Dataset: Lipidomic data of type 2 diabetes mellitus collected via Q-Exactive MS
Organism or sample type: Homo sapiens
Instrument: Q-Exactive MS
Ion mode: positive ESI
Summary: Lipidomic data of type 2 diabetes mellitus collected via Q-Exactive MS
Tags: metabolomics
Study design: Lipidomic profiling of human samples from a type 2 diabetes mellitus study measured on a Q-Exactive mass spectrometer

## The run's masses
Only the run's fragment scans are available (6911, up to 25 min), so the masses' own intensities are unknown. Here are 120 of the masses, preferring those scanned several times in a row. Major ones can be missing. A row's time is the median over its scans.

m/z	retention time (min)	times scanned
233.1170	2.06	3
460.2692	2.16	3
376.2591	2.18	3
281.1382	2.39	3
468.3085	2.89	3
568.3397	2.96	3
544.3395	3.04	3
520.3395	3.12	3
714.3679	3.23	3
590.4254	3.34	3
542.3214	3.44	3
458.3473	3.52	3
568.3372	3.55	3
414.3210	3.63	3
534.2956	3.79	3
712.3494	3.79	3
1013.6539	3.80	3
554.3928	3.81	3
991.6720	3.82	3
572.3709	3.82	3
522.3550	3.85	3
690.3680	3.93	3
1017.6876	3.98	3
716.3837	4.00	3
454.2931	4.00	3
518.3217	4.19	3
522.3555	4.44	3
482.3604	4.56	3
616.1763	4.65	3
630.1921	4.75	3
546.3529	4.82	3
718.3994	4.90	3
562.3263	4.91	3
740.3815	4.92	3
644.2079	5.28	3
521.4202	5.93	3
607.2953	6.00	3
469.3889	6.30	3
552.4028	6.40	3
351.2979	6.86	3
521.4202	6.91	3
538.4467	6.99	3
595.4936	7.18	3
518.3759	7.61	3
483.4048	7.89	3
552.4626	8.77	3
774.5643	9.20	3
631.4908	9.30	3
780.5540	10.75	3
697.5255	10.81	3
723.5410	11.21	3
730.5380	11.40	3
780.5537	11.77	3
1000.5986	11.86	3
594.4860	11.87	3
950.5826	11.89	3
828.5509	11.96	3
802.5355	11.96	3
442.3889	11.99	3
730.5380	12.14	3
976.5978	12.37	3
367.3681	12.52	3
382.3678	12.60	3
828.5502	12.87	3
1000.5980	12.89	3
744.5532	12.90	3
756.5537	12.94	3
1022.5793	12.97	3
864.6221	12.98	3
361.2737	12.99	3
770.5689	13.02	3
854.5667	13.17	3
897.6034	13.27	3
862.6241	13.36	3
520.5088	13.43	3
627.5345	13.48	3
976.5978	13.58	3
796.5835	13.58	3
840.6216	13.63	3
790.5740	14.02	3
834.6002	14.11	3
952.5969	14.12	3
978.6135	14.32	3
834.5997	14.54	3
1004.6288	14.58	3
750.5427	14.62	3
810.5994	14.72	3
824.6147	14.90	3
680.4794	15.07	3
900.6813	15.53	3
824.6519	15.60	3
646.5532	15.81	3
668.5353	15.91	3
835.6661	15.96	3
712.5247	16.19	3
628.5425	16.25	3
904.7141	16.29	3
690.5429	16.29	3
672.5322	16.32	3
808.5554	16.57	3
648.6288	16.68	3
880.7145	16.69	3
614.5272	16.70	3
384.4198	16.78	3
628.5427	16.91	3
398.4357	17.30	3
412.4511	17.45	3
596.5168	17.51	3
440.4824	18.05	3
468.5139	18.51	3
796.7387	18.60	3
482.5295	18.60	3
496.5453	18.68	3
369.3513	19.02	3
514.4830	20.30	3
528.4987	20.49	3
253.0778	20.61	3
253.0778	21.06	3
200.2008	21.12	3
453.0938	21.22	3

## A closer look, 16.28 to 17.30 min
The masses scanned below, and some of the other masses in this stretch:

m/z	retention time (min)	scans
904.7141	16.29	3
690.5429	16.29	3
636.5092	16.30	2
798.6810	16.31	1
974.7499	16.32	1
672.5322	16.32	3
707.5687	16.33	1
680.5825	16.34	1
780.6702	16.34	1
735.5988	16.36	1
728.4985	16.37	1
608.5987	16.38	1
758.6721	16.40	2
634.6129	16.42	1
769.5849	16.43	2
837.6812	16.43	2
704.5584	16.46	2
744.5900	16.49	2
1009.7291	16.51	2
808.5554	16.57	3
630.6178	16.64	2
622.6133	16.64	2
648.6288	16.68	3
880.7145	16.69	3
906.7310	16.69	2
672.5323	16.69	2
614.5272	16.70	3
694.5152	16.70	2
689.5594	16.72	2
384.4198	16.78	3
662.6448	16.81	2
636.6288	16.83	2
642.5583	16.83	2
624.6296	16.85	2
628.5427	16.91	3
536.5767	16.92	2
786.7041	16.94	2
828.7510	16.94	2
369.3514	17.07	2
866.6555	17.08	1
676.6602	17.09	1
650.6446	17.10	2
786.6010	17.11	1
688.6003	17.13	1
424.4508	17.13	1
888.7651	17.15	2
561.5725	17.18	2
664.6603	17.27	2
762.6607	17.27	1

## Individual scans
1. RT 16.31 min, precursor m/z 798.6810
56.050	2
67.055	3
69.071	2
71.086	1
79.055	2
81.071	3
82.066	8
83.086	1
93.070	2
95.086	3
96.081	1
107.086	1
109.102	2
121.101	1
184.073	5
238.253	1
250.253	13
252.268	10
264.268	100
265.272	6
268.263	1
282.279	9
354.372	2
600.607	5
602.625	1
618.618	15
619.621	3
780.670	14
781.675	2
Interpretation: Lipid: HexCer 18:1;O2/23:0 (C47H91NO8, [M+H]+).

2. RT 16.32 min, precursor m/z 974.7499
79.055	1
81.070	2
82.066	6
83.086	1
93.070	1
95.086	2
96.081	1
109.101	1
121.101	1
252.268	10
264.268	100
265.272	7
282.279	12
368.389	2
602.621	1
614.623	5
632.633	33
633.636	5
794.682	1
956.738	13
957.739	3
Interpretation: The ion is C54H104NO13+.

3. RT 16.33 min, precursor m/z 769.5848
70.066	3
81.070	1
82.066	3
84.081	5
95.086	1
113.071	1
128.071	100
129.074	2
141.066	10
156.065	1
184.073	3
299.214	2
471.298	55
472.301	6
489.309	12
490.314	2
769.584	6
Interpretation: Tentative composition C43H82N2O7P+. This ion alone may not settle the call.

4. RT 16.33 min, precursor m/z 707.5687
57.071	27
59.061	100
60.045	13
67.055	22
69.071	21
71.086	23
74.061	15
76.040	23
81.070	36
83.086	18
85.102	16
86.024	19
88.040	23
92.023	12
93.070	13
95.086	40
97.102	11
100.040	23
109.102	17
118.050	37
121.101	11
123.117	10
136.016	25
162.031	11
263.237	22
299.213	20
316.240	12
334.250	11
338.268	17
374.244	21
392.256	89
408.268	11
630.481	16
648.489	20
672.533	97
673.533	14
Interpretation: Mass differences fit H2O + NH3 to 672.533. By mass alone: 118.050 C4H8NO3+, 95.086 C7H11+, 88.040 C3H6NO2+, 81.070 C6H9+, 71.086 C5H11+.

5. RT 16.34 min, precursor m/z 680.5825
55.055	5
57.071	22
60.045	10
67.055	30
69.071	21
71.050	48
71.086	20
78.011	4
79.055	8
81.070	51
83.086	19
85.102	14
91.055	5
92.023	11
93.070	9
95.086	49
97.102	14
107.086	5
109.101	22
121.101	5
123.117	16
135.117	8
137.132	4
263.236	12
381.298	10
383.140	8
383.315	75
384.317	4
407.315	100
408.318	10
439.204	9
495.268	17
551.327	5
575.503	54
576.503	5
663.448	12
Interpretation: The ion is C41H78NO6+. Likely class: Glycerolipids.

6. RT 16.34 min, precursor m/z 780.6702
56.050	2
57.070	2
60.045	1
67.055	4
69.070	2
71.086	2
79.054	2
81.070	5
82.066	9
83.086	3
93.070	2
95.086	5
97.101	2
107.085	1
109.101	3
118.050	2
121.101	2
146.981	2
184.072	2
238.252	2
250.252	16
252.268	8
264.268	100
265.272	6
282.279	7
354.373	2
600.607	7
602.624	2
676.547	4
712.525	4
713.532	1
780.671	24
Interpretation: Elutes with scan 1, and together they fit one molecule, C47H91NO8, as [M+H]+ there and [M+H-H2O]+ here. So this ion is probably C47H90NO7+.

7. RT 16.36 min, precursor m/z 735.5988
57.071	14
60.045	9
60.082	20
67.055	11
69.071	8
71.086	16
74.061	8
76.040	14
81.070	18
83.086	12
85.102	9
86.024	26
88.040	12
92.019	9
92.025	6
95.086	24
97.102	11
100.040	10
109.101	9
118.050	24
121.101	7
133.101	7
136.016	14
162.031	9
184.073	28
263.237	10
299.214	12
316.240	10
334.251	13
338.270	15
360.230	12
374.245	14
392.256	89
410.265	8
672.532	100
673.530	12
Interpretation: By mass alone: 118.050 C4H8NO3+, 95.086 C7H11+, 86.024 C3H4NO2+, 81.070 C6H9+, 71.086 C5H11+.

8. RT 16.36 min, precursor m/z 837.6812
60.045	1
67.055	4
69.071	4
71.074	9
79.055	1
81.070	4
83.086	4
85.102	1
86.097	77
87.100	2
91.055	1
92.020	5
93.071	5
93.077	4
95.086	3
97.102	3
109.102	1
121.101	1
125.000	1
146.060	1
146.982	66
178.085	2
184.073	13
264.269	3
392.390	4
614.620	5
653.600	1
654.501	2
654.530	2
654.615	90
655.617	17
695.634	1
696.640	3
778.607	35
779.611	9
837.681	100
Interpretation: Tentative composition C47H95N2NaO6P+. Likely class: Sphingolipids.

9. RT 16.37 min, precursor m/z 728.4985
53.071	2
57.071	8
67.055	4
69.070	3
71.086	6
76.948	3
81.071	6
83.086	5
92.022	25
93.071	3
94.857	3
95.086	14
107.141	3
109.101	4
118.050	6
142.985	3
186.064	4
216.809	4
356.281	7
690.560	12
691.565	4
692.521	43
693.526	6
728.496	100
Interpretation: By mass alone: 118.050 C4H8NO3+, 95.086 C7H11+, 83.086 C6H11+, 81.071 C6H9+, 71.086 C5H11+.

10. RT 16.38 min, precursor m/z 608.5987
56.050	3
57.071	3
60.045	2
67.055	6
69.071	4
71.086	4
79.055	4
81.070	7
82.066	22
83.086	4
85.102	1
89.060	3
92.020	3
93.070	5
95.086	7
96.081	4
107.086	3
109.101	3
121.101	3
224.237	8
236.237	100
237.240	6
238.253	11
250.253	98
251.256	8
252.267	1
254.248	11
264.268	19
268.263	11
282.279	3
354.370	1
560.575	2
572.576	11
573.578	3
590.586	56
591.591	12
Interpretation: The ion is C39H78NO3+.

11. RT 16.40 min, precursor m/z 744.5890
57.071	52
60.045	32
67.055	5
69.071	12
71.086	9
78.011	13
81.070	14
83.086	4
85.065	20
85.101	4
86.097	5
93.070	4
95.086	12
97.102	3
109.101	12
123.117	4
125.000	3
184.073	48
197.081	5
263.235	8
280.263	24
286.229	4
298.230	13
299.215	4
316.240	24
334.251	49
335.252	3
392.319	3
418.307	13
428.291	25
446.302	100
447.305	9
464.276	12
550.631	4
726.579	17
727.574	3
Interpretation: Mass differences fit H2O to 726.579. By mass alone: 109.101 C8H13+, 95.086 C7H11+, 85.065 C5H9O+, 81.070 C6H9+, 69.071 C5H9+.

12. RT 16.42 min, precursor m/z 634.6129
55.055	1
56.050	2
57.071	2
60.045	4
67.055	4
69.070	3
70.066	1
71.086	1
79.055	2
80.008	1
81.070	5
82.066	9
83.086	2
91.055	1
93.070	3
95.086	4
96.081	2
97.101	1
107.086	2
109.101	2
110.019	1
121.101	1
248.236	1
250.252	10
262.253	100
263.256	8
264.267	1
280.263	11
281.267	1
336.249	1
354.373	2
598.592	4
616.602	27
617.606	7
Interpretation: The ion is C41H80NO3+.

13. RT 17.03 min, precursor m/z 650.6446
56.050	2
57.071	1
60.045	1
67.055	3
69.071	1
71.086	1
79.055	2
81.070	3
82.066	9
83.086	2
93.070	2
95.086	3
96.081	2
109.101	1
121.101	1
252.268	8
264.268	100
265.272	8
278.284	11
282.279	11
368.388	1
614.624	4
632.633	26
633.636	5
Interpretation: [M+H]+ of Cer 18:1;O2/24:0, C42H83NO3 (rule-based lipid annotation).

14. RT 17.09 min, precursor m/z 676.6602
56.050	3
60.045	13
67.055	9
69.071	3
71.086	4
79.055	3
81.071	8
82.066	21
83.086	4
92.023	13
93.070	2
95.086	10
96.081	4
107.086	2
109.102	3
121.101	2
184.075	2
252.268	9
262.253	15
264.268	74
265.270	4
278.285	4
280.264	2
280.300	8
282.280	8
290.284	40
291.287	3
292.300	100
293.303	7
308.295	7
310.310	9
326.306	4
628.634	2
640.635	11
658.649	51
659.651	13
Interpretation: ceramide; Cer 44:2;O2; C44H85NO3; [M+H]+.

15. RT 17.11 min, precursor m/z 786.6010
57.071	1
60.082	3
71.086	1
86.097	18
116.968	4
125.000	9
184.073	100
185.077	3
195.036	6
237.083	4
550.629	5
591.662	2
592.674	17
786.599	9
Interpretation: [M+H]+ of PC 36:2, C44H84NO8P (rule-based lipid annotation).

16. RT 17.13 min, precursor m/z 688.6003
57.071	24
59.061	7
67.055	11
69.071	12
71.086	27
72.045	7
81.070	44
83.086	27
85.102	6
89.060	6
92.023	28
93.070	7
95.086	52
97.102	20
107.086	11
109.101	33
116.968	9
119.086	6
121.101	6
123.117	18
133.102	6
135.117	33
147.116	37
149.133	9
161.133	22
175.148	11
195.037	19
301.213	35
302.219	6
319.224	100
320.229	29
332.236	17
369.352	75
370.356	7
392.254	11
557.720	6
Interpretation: Comes out with scan 13, and together they fit one molecule, C42H83NO3, as [M+H]+ there and [M+K]+ here. Without that clue: Lipid: CE 20:5 (C47H74O2, [M+NH4]+).

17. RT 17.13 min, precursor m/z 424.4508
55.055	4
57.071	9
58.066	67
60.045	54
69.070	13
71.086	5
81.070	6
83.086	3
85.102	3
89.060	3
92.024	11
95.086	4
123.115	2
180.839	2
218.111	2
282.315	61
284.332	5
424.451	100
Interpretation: The ion is C28H58NO+.

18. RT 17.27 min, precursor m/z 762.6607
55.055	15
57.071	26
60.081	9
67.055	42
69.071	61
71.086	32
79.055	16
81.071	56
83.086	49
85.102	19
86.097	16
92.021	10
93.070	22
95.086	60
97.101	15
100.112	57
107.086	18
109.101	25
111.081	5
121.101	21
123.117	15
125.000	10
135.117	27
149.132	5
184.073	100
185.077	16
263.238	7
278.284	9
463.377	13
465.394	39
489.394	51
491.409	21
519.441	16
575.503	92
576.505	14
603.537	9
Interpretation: Level 4: C47H88NO6+.

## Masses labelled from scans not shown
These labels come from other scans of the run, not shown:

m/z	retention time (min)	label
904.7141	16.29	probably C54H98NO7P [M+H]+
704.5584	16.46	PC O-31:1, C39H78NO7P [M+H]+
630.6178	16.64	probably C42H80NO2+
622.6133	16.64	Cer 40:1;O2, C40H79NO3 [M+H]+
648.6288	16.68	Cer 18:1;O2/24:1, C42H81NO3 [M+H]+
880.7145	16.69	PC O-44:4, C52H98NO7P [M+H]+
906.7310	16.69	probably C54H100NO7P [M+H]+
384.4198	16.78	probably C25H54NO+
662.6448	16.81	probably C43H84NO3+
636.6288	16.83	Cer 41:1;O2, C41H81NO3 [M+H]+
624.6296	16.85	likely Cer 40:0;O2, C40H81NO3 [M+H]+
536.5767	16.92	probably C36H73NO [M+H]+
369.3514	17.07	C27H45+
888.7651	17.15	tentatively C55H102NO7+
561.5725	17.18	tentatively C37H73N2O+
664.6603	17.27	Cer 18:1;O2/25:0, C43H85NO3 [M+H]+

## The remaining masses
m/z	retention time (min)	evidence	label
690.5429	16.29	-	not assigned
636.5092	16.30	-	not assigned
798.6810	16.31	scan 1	HexCer 18:1;O2/23:0, C47H91NO8 [M+H]+
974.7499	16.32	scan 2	probably C54H104NO13+
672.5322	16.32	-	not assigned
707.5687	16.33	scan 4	not assigned
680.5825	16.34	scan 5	C41H78NO6+
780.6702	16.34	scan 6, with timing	probably [M+H-H2O]+ of the molecule that gives 798.6810 (HexCer 18:1;O2/23:0)
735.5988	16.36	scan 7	not assigned
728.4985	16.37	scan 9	not assigned
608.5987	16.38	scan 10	probably C39H78NO3+
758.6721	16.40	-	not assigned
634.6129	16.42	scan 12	probably C41H80NO3+
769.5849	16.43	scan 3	tentatively C43H82N2O7P+
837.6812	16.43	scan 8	tentatively C47H95N2NaO6P+
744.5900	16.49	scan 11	not assigned
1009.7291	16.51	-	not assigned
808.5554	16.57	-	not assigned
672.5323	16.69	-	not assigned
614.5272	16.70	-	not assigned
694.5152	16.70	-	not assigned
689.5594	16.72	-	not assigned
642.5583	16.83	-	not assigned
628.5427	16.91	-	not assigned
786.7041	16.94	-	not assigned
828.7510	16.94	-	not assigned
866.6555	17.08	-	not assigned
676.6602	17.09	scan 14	Cer 44:2;O2, C44H85NO3 [M+H]+
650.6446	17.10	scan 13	Cer 18:1;O2/24:0, C42H83NO3 [M+H]+
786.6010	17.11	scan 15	PC 36:2, C44H84NO8P [M+H]+
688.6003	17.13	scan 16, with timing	CE 20:5, C47H74O2 [M+NH4]+, though it may just be [M+K]+ of the molecule that gives 650.6446 (Cer 18:1;O2/24:0)
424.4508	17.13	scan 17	C28H58NO+
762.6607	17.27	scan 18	C47H88NO6+

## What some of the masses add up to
- At 16.31 min, 2 masses probably come from one molecule, HexCer 18:1;O2/23:0 (C47H91NO8): 798.6810 [M+H]+ and 780.6702 [M+H-H2O]+.